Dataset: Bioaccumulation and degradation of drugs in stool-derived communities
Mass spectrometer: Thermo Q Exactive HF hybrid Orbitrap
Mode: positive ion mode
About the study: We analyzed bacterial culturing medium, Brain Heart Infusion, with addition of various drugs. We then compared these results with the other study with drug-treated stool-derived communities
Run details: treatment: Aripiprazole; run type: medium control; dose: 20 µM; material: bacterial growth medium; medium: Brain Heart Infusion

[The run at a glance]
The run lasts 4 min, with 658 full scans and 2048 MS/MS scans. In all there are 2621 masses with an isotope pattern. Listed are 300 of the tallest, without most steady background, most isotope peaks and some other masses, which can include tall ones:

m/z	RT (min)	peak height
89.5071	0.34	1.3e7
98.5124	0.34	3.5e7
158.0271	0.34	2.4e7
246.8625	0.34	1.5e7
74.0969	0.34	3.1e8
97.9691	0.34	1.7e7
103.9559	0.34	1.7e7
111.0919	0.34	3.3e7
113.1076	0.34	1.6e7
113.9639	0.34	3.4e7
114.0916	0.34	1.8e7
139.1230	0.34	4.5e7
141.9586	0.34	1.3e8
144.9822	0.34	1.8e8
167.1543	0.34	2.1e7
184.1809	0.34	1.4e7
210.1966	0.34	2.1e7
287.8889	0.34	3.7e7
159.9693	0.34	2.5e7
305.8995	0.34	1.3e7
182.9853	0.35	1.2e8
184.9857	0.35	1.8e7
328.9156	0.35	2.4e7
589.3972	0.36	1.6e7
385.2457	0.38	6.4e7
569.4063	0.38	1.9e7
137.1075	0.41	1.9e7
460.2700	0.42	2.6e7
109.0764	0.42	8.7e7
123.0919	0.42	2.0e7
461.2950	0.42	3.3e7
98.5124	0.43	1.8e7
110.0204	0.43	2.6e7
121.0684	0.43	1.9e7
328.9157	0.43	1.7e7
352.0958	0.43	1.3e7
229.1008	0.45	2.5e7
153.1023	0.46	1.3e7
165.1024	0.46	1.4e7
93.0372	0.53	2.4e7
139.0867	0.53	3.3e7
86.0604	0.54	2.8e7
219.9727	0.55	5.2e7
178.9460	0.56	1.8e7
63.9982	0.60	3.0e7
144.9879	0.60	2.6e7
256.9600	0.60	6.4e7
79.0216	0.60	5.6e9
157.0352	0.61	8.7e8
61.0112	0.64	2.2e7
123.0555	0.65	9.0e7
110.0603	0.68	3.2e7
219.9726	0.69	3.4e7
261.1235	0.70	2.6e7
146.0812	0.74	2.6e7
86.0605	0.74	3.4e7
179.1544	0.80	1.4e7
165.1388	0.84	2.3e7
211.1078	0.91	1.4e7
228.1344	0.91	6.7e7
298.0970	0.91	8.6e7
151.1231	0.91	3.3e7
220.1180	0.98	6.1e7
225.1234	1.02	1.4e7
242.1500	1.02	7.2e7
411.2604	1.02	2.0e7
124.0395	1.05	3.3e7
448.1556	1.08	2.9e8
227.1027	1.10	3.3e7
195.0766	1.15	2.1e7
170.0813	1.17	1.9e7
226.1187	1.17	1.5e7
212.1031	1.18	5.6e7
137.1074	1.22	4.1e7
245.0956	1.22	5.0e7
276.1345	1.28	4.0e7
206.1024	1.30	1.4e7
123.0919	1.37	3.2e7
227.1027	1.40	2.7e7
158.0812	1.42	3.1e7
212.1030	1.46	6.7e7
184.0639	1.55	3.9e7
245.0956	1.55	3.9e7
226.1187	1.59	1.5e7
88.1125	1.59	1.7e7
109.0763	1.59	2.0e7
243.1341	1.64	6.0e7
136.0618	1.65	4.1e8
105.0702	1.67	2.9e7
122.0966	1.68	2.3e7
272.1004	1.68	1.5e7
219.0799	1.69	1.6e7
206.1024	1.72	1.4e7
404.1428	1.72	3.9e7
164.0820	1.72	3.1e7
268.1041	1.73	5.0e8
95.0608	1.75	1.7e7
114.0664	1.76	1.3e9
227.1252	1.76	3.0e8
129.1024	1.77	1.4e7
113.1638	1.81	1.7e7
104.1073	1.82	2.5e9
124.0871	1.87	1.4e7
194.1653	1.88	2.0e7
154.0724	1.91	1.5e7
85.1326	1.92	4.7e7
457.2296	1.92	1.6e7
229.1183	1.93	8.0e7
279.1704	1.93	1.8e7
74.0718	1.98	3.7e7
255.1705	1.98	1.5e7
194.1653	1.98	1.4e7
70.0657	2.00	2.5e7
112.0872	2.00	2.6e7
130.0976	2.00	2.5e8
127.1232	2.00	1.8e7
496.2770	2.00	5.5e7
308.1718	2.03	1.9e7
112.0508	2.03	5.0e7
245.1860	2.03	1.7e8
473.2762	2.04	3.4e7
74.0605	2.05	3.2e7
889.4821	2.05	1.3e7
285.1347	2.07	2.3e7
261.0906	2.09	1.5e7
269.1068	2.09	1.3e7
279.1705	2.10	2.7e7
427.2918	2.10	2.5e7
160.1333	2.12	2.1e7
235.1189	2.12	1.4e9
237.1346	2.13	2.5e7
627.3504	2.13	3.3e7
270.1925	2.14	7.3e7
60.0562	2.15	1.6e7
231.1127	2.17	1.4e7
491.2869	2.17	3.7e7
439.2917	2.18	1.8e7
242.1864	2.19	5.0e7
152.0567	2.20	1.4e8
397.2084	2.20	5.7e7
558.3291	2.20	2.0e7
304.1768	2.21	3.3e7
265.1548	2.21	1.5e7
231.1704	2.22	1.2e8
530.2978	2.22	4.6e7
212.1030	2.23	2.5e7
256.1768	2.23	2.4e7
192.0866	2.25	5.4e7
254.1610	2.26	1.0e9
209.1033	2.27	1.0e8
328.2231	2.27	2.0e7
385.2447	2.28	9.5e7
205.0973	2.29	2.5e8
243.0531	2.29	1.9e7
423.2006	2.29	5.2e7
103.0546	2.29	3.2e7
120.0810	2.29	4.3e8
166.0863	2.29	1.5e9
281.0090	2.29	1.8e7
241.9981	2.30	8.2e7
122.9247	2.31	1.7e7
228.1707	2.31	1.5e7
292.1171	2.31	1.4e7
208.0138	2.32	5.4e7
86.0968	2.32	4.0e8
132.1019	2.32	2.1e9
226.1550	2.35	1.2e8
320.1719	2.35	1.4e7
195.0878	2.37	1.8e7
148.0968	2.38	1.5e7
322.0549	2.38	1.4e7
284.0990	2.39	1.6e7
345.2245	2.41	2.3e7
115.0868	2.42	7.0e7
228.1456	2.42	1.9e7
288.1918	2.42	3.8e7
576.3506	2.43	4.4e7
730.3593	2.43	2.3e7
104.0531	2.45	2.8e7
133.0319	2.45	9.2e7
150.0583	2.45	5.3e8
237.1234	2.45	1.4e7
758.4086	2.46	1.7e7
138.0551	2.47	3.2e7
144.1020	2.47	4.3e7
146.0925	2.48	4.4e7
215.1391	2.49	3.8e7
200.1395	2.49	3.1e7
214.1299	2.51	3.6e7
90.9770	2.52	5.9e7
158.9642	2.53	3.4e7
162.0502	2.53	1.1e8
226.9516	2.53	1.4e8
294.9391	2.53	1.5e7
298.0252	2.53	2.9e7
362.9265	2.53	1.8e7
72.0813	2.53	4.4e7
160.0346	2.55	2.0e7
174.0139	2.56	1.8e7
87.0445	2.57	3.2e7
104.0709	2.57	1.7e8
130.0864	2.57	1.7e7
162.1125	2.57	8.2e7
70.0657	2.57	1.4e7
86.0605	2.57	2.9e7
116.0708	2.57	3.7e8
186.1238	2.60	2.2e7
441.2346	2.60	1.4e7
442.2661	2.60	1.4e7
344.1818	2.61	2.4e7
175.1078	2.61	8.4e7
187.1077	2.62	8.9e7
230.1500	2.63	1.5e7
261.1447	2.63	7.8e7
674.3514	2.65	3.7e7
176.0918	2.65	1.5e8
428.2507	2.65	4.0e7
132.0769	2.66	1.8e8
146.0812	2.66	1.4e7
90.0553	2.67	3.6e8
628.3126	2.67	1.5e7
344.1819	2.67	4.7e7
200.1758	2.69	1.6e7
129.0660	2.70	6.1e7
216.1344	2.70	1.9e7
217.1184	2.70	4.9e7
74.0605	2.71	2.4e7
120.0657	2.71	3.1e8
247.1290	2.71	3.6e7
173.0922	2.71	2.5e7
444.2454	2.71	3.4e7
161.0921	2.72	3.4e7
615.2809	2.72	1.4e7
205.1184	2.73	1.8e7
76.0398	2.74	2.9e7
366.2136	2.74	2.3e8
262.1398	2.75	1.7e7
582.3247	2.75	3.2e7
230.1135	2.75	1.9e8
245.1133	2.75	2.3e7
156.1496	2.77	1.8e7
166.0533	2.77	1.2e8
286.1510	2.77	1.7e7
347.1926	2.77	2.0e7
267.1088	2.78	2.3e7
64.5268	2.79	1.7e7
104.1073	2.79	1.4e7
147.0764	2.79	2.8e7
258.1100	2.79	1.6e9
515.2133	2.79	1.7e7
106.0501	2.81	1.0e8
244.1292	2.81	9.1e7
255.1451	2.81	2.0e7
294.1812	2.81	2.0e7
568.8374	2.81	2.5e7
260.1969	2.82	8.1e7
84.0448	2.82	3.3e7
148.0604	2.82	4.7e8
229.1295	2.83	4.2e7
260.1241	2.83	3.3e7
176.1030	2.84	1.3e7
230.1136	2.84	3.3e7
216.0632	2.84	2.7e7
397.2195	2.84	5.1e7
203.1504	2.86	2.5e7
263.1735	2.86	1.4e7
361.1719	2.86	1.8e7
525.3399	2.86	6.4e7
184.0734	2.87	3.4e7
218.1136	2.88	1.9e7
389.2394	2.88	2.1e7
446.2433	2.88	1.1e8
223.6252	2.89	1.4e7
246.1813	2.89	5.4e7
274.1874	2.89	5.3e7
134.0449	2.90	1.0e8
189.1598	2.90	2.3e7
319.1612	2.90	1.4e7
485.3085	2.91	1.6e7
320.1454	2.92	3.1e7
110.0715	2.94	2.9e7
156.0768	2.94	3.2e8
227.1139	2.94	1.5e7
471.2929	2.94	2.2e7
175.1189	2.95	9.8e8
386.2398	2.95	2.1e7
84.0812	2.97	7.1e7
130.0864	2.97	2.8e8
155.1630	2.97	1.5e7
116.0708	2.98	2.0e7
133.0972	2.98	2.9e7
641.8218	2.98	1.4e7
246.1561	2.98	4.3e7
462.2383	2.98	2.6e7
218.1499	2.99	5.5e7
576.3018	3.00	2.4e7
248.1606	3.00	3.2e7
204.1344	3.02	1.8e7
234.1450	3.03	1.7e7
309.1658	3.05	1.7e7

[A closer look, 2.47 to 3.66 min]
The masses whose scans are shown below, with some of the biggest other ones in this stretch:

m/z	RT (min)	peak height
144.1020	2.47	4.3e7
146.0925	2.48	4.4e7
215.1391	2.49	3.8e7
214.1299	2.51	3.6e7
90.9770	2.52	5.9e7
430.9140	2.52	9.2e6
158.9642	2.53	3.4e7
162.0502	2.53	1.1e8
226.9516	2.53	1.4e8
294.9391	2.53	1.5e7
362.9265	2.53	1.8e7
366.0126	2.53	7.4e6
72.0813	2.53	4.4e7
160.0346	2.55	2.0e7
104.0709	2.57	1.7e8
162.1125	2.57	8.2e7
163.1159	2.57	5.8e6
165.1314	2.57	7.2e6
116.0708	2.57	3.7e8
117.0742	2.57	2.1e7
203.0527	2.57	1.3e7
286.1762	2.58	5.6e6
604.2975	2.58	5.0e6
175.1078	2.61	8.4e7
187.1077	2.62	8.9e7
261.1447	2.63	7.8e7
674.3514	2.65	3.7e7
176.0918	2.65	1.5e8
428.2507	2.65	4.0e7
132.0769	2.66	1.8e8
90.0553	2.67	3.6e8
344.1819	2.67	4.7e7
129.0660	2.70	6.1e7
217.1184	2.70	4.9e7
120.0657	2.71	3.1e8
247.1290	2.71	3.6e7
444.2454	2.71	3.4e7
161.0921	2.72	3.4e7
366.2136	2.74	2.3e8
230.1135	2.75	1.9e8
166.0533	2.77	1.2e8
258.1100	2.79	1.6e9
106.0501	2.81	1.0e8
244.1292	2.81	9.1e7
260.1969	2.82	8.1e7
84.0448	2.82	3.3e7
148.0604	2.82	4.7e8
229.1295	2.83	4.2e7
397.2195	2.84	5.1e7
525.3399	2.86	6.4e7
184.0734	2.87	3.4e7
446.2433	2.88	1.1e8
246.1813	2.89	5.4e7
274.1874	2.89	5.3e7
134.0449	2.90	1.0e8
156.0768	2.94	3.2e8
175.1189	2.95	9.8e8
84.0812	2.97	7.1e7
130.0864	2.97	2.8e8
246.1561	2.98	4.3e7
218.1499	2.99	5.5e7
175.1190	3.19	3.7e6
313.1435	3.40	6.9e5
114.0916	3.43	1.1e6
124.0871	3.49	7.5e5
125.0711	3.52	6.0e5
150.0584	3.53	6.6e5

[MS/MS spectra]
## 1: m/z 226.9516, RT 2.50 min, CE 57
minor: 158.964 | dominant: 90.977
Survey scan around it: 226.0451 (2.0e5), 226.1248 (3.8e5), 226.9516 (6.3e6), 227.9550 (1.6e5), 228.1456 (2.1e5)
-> Reads as salt cluster ion.

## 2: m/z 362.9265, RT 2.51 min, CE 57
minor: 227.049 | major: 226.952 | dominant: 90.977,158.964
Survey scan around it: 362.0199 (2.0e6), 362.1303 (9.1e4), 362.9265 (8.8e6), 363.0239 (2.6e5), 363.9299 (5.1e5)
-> Reads as salt cluster ion.

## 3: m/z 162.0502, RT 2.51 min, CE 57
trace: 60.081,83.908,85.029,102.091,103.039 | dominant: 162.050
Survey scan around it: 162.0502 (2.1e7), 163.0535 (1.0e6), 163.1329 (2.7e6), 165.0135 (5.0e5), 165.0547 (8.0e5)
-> No formula scored well. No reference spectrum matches.

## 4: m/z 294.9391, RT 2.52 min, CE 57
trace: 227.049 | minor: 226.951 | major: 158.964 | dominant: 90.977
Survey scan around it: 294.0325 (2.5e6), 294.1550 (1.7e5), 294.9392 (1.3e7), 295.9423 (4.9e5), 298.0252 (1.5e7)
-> Reads as salt cluster ion.

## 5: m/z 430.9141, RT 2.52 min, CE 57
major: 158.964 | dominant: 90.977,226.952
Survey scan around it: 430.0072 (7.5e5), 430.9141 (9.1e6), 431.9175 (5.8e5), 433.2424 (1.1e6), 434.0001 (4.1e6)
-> Reads as salt cluster ion.

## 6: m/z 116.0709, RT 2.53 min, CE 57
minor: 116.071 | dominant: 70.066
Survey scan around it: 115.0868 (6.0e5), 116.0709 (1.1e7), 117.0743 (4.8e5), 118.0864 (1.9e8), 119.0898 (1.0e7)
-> Ion C5H10NO2+, likely [M+H]+ of C5H9NO2; structure open. Likely class: Carboxylic acids and derivatives. This scan alone may not settle the call.
Peak assignments: 70.066 = C4H8N+ (CH2O2 lost); 116.071 = C5H10NO2+ precursor
Structure candidates for C5H9NO2 [M+H]+, most likely first: Proline, O=C(O)C1CCCN1: 0.37; something else: 0.63

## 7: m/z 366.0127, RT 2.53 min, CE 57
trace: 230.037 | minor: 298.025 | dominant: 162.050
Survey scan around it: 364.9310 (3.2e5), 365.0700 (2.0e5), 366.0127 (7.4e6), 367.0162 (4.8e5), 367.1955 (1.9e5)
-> Candidate ion formulas, none certain: C15H13ClN3O2S2+, score 0.13. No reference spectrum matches.

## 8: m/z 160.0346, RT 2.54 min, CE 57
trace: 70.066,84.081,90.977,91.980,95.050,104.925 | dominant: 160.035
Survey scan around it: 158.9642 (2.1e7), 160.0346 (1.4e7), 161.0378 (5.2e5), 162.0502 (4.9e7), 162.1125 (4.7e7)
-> Elutes with scan 6, and together they fit one molecule, C5H9NO2, as [M+H]+ there and [M+2Na-H]+ here. Going by this scan only: Reads as inorganic or metal-containing ion. This scan alone may not settle the call.

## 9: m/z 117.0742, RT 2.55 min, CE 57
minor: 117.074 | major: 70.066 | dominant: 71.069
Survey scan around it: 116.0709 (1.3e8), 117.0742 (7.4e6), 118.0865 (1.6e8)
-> The ion is C5H10NO2+. The selected precursor is its M+1 isotope peak.

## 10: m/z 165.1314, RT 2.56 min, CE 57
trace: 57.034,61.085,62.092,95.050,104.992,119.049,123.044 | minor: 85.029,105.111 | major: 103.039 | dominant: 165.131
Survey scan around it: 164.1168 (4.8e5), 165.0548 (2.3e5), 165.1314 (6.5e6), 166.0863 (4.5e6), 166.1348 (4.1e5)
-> Neutral losses: C2H4O2 to 105.111. No formula scored well. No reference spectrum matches.

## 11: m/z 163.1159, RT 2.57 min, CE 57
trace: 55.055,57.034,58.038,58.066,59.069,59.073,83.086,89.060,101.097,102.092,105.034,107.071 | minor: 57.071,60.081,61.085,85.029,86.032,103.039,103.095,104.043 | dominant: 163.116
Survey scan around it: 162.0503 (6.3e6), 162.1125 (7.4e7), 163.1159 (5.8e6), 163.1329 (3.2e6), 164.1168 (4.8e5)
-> The ion is C7H16NO3+. Likely class: Organonitrogen compounds. The selected precursor is its M+1 isotope peak.

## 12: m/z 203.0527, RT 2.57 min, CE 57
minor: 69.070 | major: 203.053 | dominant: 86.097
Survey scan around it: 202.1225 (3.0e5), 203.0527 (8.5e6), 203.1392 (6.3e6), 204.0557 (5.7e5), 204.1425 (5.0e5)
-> No formula scored well. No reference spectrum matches.

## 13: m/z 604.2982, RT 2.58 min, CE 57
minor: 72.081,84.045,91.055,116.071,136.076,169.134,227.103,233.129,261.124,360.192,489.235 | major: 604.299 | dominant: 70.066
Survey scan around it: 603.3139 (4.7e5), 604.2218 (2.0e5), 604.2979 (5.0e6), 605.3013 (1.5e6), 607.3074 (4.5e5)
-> Likely beta-casochemotide-1, CC(C)C(NC(=O)C1CCCN1C(=O)C(N)Cc1ccc(O)cc1)C(=O)NC(CCC(=O)O)C(=O)N1CCCC1C(=O)O or a close isomer (C29H41N5O9, [M+H]+). Likely class: Polypeptides.
Peak assignments: 70.066 = C4H8N+; 72.081 = C4H10N+; 84.045 = C4H6NO+; 91.055 = C7H7+; 116.071 = C5H10NO2+; 136.076 = C8H10NO+; 169.134 = C9H17N2O+; 227.103 = C10H15N2O4+; 233.129 = C13H17N2O2+; 261.124 = C14H17N2O3+; 360.192 = C19H26N3O4+; 489.235 = C24H33N4O7+; 604.299 = C29H42N5O9+ precursor

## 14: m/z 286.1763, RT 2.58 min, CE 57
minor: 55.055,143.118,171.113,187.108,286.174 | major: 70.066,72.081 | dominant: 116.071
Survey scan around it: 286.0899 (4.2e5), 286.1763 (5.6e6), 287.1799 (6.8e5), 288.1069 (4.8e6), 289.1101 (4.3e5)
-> [M+H]+ of C13H23N3O4; a weak lead is Ala-Val-Pro, CC(N)C(=O)NC(C(=O)N1CCCC1C(=O)O)C(C)C or something close to it. Likely class: Carboxylic acids and derivatives.
Peak assignments: 55.055 = C4H7+; 70.066 = C4H8N+; 72.081 = C4H10N+; 116.071 = C5H10NO2+; 143.118 = C7H15N2O+; 171.113 = C8H15N2O2+; 187.108 = C8H15N2O3+ (C5H9NO lost); 286.174 = C13H24N3O4+ precursor

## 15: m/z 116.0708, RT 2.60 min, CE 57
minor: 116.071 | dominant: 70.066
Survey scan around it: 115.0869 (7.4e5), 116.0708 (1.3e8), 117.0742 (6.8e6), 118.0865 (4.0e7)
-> The ion is C5H10NO2+. Likely class: Carboxylic acids and derivatives. This scan alone may not settle the call.
Peak assignments: 70.066 = C4H8N+ (CH2O2 lost); 116.071 = C5H10NO2+ precursor
Structure candidates for C5H9NO2 [M+H]+, most likely first: Proline, O=C(O)C1CCCN1: 0.29; something else: 0.71

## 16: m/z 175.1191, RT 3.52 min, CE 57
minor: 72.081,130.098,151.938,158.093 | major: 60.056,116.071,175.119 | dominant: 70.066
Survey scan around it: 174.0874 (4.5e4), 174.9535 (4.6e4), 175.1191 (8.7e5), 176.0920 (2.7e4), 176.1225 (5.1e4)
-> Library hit: Arginine; C6H14N4O2; [M+H]+; N=C(N)NCCCC(N)C(=O)O. Belongs to Carboxylic acids and derivatives.
Peak assignments: 70.066 = C4H8N+; 72.081 = C4H10N+; 116.071 = C5H10NO2+ from *CCCC(N)C(=O)O; 130.098 = C5H12N3O+ (CH3NO lost); 158.093 = C6H12N3O2+ (NH3 lost); 175.119 = C6H15N4O2+ precursor

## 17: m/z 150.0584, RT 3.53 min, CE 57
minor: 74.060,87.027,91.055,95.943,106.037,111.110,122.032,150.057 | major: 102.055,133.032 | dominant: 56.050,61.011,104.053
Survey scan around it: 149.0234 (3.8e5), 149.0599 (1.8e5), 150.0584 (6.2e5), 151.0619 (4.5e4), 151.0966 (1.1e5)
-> Putatively Methionine (C5H11NO2S, [M+H]+): CSCCC(N)C(=O)O A positional isomer or stereoisomer could give the same spectrum. Class: Organic acids and derivatives > Carboxylic acids and derivatives.
Peak assignments: 56.050 = C3H6N+ (C2H6O2S lost); 61.011 = C2H5S+ (C3H7NO2 lost); 74.060 = C3H8NO+ (C2H4OS lost); 87.027 = C4H7S+ (CH5NO2 lost); 102.055 = C4H8NO2+ (CH4S lost); 104.053 = C4H10NS+ (CH2O2 lost); 133.032 = C5H9O2S+ (NH3 lost)

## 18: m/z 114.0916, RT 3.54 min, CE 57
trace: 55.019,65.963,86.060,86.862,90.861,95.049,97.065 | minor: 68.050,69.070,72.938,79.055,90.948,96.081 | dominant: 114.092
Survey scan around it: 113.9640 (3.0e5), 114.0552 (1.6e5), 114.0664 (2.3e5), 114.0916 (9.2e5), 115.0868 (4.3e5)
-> The ion is C6H12NO+.
Peak assignments: 55.019 = C3H3O+ (C3H9N lost); 68.050 = C4H6N+ (C2H6O lost); 69.070 = C5H9+ (CH3NO lost); 79.055 = C6H7+ (H2O + NH3 lost); 86.060 = C4H8NO+ (C2H4 lost); 96.081 = C6H10N+ (H2O lost); 97.065 = C6H9O+ (NH3 lost); 114.092 = C6H12NO+ precursor

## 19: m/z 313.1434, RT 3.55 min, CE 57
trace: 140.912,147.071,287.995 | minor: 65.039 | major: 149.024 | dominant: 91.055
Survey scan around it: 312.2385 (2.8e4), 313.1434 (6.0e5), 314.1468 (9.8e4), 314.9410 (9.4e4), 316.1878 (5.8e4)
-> The ion is C19H21O4+. Likely class: Benzene and substituted derivatives.
Peak assignments: 65.039 = C5H5+; 91.055 = C7H7+; 149.024 = C8H5O3+

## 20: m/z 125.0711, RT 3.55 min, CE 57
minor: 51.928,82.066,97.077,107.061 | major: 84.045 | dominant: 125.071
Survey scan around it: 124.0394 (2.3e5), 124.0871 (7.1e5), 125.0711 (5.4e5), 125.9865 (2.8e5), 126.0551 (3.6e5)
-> The ion is C6H9N2O+. Likely class: Diazines.
Peak assignments: 82.066 = C5H8N+ (HNCO lost); 84.045 = C4H6NO+ (C2H3N lost); 97.077 = C5H9N2+ (CO lost); 107.061 = C6H7N2+ (H2O lost); 125.071 = C6H9N2O+ precursor

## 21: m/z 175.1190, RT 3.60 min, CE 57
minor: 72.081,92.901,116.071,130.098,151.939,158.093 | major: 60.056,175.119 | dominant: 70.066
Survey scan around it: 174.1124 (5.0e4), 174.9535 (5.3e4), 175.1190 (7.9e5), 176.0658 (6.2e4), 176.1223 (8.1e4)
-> [M+H]+, C6H14N4O2, NC(=N)NCCCC(N)C(=O)O, Arginine [level 2] A positional isomer or stereoisomer could give the same spectrum. (Organic acids and derivatives / Carboxylic acids and derivatives).
Peak assignments: 70.066 = C4H8N+; 72.081 = C4H10N+; 116.071 = C5H10NO2+ from *CCCC(N)C(=O)O; 130.098 = C5H12N3O+ (CH3NO lost); 158.093 = C6H12N3O2+ (NH3 lost); 175.119 = C6H15N4O2+ precursor

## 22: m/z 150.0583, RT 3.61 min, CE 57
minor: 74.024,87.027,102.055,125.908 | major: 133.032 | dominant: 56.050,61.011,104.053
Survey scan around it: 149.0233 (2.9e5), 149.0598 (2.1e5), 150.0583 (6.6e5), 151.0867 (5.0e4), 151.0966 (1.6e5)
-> C5H11NO2S, seen as [M+H]+. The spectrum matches Methionine, CSCCC(N)C(=O)O (MSI level 2). Class: Organic acids and derivatives / Carboxylic acids and derivatives.
Peak assignments: 56.050 = C3H6N+ (C2H6O2S lost); 61.011 = C2H5S+ (C3H7NO2 lost); 87.027 = C4H7S+ (CH5NO2 lost); 102.055 = C4H8NO2+ (CH4S lost); 104.053 = C4H10NS+ (CH2O2 lost); 133.032 = C5H9O2S+ (NH3 lost)

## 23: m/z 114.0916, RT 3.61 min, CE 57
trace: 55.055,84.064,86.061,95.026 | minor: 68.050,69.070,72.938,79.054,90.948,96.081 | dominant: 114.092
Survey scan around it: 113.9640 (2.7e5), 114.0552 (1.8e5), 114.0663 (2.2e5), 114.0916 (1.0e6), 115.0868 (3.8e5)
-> The ion is C6H12NO+.
Peak assignments: 55.055 = C4H7+ (C2H5NO lost); 68.050 = C4H6N+ (C2H6O lost); 69.070 = C5H9+ (CH3NO lost); 79.054 = C6H7+ (H2O + NH3 lost); 86.061 = C4H8NO+ (C2H4 lost); 96.081 = C6H10N+ (H2O lost); 114.092 = C6H12NO+ precursor

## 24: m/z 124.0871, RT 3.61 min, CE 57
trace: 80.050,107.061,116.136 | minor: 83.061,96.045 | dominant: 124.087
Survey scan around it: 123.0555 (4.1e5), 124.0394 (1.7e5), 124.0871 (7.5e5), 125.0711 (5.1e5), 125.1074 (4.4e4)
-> The ion is C6H10N3+.
Peak assignments: 80.050 = C5H6N+ (CH4N2 lost); 83.061 = C4H7N2+ (C2H3N lost); 107.061 = C6H7N2+ (NH3 lost); 124.087 = C6H10N3+ precursor

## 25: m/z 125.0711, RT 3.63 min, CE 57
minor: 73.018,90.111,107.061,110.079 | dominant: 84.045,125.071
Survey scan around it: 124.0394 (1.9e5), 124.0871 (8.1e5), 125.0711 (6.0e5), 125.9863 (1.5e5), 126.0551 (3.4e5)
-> The ion is C6H9N2O+.
Peak assignments: 84.045 = C4H6NO+ (C2H3N lost); 107.061 = C6H7N2+ (H2O lost); 125.071 = C6H9N2O+ precursor

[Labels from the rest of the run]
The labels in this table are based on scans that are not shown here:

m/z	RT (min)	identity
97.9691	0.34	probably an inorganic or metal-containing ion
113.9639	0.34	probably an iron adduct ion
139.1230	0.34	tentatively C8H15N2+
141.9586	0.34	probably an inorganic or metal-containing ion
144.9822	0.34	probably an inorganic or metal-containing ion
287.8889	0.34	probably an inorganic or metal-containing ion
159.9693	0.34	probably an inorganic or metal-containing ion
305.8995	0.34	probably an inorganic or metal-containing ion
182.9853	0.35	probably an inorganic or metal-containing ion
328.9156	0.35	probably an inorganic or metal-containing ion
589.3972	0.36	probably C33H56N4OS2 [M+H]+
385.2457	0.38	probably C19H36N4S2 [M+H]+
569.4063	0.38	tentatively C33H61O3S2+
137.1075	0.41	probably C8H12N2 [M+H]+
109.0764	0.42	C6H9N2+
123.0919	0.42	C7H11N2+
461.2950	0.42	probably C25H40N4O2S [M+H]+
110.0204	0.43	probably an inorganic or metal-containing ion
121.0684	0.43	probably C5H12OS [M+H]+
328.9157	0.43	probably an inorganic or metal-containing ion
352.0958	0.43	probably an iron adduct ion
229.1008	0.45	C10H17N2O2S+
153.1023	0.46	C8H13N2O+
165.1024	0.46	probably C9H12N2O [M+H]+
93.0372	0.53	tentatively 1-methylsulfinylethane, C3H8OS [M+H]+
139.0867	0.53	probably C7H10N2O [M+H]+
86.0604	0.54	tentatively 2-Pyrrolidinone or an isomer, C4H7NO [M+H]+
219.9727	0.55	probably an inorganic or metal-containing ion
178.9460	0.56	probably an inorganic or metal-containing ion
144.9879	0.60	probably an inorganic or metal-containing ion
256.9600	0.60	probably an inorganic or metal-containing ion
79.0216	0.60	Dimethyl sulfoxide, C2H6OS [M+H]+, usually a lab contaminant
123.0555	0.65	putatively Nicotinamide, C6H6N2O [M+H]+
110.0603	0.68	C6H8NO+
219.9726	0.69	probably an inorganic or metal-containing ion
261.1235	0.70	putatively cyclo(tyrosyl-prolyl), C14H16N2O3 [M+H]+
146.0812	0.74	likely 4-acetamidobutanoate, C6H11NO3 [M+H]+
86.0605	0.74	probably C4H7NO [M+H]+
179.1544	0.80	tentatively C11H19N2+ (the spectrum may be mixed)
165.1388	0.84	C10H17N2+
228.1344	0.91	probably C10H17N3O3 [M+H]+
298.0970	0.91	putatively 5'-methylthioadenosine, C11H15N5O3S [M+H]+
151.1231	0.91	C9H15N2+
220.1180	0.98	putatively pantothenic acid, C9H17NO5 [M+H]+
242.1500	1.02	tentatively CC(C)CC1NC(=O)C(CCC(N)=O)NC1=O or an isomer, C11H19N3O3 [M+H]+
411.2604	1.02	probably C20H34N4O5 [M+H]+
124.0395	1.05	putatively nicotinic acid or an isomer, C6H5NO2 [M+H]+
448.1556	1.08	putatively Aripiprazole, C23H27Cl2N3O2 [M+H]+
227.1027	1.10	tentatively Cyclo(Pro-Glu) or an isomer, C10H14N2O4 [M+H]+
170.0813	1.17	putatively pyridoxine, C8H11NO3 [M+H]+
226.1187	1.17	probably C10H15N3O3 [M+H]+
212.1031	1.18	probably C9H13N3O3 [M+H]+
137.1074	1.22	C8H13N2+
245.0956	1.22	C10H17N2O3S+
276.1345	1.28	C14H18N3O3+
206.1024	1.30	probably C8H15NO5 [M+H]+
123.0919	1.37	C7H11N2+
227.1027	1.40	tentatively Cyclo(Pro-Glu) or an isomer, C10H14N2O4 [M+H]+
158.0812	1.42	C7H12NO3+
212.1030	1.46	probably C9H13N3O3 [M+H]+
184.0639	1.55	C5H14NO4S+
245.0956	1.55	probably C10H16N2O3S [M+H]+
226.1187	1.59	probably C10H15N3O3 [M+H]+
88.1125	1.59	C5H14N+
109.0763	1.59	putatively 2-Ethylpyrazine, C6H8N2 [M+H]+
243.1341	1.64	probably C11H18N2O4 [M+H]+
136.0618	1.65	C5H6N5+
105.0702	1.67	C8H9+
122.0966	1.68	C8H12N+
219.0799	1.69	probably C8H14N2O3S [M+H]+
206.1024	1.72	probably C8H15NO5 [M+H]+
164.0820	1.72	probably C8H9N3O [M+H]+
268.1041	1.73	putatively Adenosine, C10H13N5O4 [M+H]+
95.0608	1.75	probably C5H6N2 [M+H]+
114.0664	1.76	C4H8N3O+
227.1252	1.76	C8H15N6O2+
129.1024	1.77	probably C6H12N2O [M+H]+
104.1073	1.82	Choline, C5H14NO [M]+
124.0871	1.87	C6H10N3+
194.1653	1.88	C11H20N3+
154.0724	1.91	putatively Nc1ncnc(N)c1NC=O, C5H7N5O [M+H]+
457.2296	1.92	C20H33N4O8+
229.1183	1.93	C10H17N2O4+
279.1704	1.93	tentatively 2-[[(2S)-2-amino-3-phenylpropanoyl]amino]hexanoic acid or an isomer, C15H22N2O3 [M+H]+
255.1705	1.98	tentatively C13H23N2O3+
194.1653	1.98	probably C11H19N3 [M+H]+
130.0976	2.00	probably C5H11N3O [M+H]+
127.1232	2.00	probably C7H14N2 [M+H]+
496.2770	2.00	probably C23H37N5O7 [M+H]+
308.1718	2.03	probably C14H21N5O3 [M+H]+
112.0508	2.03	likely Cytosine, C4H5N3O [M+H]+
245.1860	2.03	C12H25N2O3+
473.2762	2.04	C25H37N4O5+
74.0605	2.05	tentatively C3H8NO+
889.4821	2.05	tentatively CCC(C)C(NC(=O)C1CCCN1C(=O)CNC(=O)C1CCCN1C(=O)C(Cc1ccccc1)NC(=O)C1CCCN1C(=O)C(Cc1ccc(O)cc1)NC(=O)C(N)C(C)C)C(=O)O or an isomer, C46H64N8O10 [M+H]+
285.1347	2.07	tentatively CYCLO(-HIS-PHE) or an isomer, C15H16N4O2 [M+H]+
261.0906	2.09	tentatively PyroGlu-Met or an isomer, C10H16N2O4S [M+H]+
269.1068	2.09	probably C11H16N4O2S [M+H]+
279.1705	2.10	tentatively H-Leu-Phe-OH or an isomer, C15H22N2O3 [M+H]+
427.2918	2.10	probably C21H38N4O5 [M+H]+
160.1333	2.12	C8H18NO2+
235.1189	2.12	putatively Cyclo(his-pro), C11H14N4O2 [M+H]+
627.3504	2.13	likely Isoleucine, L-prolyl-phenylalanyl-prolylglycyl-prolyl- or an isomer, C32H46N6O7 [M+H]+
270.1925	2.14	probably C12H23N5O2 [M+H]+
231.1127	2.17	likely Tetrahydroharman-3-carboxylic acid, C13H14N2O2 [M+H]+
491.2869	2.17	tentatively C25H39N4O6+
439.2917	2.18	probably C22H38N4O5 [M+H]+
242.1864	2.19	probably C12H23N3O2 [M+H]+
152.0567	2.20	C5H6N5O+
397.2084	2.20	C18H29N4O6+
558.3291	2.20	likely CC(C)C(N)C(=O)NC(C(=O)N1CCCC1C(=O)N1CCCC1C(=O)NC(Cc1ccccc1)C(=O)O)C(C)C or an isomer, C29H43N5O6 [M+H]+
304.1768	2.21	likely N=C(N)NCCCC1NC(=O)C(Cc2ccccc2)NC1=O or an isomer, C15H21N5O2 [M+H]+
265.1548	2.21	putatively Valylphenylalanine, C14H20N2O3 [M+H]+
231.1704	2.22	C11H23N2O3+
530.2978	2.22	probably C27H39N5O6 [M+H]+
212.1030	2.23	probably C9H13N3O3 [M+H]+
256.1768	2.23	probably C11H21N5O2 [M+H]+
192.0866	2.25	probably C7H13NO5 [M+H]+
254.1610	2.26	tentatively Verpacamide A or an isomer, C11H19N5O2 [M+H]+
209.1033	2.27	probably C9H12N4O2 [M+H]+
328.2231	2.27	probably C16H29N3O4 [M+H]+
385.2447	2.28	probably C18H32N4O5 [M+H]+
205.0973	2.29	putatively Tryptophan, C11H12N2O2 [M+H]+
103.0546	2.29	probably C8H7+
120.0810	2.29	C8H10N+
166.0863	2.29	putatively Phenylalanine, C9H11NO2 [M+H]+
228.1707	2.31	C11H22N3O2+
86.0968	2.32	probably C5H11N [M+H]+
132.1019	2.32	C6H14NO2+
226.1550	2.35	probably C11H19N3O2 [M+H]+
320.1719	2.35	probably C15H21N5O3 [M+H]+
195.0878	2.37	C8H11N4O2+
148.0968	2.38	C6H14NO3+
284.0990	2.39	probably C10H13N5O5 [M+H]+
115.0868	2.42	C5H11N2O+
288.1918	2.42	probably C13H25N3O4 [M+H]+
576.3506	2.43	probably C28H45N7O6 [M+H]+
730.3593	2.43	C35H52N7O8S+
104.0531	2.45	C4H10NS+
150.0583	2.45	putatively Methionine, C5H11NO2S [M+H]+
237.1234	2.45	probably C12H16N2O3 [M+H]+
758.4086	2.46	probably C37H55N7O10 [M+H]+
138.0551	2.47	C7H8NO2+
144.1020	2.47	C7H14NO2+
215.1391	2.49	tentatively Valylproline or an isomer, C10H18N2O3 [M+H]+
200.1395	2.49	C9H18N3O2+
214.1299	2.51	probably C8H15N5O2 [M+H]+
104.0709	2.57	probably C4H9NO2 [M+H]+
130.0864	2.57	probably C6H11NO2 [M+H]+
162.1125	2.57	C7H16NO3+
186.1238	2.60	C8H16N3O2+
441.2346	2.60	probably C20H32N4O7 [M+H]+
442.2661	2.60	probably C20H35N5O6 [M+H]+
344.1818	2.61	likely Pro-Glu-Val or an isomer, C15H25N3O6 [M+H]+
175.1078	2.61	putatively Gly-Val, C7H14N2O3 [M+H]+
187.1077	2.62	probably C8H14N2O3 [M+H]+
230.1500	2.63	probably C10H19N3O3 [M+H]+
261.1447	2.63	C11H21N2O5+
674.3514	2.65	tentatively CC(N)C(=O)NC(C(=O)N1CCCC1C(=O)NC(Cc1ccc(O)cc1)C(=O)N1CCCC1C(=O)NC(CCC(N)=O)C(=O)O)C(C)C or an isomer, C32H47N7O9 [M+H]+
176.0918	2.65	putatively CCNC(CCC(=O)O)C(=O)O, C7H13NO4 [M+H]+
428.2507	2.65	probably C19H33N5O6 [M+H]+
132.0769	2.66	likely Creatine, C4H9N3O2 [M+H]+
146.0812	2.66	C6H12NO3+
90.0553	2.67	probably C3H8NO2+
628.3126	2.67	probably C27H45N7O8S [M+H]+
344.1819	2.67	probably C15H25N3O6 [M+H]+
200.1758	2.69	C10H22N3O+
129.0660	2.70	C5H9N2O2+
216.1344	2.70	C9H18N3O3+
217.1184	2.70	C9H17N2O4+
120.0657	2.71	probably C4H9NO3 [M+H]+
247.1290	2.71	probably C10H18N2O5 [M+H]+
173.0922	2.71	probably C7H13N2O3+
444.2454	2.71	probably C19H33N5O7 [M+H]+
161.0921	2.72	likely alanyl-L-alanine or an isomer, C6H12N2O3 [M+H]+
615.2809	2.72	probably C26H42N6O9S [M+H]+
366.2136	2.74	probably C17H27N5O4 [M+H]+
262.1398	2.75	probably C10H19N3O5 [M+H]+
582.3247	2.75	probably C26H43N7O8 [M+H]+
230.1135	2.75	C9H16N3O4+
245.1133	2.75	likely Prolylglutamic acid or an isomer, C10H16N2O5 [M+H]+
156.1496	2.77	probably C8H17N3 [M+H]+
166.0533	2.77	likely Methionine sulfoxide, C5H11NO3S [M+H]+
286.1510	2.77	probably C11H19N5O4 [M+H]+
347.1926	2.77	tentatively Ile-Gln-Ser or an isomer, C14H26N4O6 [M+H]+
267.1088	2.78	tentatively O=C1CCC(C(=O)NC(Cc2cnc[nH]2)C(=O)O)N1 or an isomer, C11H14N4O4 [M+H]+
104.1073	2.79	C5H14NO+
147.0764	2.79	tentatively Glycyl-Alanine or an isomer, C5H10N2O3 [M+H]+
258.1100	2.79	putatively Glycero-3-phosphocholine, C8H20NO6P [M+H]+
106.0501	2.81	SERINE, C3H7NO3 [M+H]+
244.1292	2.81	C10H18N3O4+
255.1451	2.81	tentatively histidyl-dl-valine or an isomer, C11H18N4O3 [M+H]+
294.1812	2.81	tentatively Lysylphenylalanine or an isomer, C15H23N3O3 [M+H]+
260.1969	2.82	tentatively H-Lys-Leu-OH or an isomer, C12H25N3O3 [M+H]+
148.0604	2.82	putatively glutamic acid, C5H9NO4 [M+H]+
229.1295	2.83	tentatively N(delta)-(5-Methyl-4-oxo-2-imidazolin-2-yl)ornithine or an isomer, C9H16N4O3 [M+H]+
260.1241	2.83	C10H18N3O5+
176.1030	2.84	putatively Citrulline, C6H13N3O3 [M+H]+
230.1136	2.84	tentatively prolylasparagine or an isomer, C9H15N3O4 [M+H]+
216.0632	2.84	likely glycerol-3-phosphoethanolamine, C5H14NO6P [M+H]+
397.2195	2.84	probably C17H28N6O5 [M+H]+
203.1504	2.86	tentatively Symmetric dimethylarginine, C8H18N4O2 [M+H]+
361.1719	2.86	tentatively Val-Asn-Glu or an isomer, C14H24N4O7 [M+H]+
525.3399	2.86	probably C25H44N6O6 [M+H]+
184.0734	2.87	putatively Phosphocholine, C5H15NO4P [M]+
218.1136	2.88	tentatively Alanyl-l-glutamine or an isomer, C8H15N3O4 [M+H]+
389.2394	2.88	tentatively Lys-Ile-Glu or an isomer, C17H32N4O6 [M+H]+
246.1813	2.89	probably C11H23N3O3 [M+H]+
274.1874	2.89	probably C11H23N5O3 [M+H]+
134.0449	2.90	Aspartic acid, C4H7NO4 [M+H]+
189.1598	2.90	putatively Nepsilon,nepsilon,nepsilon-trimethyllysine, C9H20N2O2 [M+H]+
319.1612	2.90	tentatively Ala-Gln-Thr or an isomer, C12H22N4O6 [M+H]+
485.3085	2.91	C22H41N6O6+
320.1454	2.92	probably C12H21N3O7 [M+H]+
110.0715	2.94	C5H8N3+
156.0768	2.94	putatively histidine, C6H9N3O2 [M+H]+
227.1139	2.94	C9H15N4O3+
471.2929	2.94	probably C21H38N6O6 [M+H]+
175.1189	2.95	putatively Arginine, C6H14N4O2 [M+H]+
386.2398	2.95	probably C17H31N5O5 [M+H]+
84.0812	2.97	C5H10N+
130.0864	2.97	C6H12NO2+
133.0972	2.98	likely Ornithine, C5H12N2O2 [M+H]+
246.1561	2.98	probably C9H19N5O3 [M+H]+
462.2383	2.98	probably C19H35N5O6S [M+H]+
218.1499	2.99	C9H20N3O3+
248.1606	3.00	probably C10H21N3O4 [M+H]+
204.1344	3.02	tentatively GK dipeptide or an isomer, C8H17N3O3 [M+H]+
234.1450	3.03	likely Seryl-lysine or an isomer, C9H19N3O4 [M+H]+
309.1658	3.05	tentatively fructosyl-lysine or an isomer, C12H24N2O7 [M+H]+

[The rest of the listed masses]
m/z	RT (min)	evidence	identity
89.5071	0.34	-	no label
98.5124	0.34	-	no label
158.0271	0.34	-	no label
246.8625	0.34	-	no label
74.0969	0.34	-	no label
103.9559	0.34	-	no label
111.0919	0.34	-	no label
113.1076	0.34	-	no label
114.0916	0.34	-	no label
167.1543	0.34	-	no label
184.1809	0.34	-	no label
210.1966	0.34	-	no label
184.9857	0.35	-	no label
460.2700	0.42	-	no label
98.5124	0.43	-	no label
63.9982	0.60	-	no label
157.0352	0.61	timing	probably [2M+H]+ of the molecule that gives 79.0216 (Dimethyl sulfoxide), usually a lab contaminant
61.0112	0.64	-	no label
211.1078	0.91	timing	probably [M+H-NH3]+ of the molecule that gives 228.1344 (C10H17N3O3)
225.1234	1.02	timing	probably [M+H-NH3]+ of the molecule that gives 242.1500 (tentatively CC(C)CC1NC(=O)C(CCC(N)=O)NC1=O or an isomer)
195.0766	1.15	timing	probably [M+H-NH3]+ of the molecule that gives 212.1031 (C9H13N3O3)
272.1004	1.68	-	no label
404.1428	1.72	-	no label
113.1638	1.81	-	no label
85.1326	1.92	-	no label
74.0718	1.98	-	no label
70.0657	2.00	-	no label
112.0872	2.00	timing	probably [M+H-H2O]+ of the molecule that gives 130.0976 (C5H11N3O)
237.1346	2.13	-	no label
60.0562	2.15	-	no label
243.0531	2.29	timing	probably [M+K]+ of the molecule that gives 205.0973 (putatively Tryptophan)
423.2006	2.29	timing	probably [M+K]+ of the molecule that gives 385.2447 (C18H32N4O5)
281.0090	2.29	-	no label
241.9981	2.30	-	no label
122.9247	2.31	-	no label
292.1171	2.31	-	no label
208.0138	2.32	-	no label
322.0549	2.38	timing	probably [M+K]+ of the molecule that gives 284.0990 (C10H13N5O5)
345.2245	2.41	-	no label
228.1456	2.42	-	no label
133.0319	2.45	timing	probably [M+H-NH3]+ of the molecule that gives 150.0583 (putatively Methionine)
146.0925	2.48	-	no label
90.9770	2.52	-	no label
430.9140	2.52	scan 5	probably a salt cluster ion
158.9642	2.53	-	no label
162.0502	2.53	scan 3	no label
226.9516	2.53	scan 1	probably a salt cluster ion
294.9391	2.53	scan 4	probably a salt cluster ion
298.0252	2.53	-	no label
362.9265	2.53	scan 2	probably a salt cluster ion
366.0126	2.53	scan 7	no label
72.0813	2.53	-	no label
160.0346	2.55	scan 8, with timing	probably [M+2Na-H]+ of the molecule that gives 116.0708 (C5H9NO2)
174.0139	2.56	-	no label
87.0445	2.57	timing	probably [M+H-NH3]+ of the molecule that gives 104.0709 (C4H9NO2)
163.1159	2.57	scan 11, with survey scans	probably an isotope peak of 162.1125
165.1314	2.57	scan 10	no label
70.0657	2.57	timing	probably an in-source fragment of the molecule that gives 116.0708 (C5H9NO2)
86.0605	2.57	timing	probably [M+H-H2O]+ of the molecule that gives 104.0709 (C4H9NO2)
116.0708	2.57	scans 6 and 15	probably C5H9NO2 [M+H]+
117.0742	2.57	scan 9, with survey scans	probably an isotope peak of 116.0708
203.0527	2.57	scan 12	no label
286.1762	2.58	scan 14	tentatively Ala-Val-Pro or an isomer, C13H23N3O4 [M+H]+
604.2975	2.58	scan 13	likely beta-casochemotide-1 or an isomer, C29H41N5O9 [M+H]+
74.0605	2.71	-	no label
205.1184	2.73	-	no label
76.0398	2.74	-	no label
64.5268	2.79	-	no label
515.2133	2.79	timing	probably [2M+H]+ of the molecule that gives 258.1100 (putatively Glycero-3-phosphocholine)
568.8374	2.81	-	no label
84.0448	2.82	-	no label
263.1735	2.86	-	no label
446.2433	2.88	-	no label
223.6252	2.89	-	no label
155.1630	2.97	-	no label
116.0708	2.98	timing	probably [M+H-NH3]+ of the molecule that gives 133.0972 (likely Ornithine)
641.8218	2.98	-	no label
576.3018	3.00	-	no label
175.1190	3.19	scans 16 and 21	putatively Arginine, C6H14N4O2 [M+H]+
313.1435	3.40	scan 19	C19H21O4+
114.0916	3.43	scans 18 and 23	C6H12NO+
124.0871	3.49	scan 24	C6H10N3+
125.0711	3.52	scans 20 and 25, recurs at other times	C6H9N2O+ (perhaps background, or a peak's tail)
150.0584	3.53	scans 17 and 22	putatively Methionine, C5H11NO2S [M+H]+

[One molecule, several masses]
- At 0.60 min, 2 masses probably come from one molecule, Dimethyl sulfoxide (C2H6OS), usually a lab contaminant: 79.0216 [M+H]+ and 157.0352 [2M+H]+.
- At 0.91 min, 2 masses probably come from one molecule, C10H17N3O3: 228.1344 [M+H]+ and 211.1078 [M+H-NH3]+.
- At 1.02 min, 2 masses probably come from one molecule, tentatively CC(C)CC1NC(=O)C(CCC(N)=O)NC1=O or an isomer (C11H19N3O3): 242.1500 [M+H]+ and 225.1234 [M+H-NH3]+.
- At 1.18 min, 2 masses probably come from one molecule, C9H13N3O3: 212.1031 [M+H]+ and 195.0766 [M+H-NH3]+.
- At 2.00 min, 2 masses probably come from one molecule, C5H11N3O: 130.0976 [M+H]+ and 112.0872 [M+H-H2O]+.
- At 2.28 min, 2 masses probably come from one molecule, C18H32N4O5: 385.2447 [M+H]+ and 423.2006 [M+K]+.
- At 2.29 min, 2 masses probably come from one molecule, putatively Tryptophan (C11H12N2O2): 205.0973 [M+H]+ and 243.0531 [M+K]+.
- At 2.39 min, 2 masses probably come from one molecule, C10H13N5O5: 284.0990 [M+H]+ and 322.0549 [M+K]+.
- At 2.45 min, 2 masses probably come from one molecule, putatively Methionine (C5H11NO2S): 150.0583 [M+H]+ and 133.0319 [M+H-NH3]+.
- At 2.57 min, 3 masses probably come from one molecule, C4H9NO2: 104.0709 [M+H]+, 86.0605 [M+H-H2O]+ and 87.0445 [M+H-NH3]+.
- At 2.57 min, 3 masses probably come from one molecule, C5H9NO2: 116.0708 [M+H]+, 160.0346 [M+2Na-H]+ and 70.0657 fragment.
- At 2.79 min, 2 masses probably come from one molecule, putatively Glycero-3-phosphocholine (C8H20NO6P): 258.1100 [M+H]+ and 515.2133 [2M+H]+.
- At 2.98 min, 2 masses probably come from one molecule, likely Ornithine (C5H12N2O2): 133.0972 [M+H]+ and 116.0708 [M+H-NH3]+.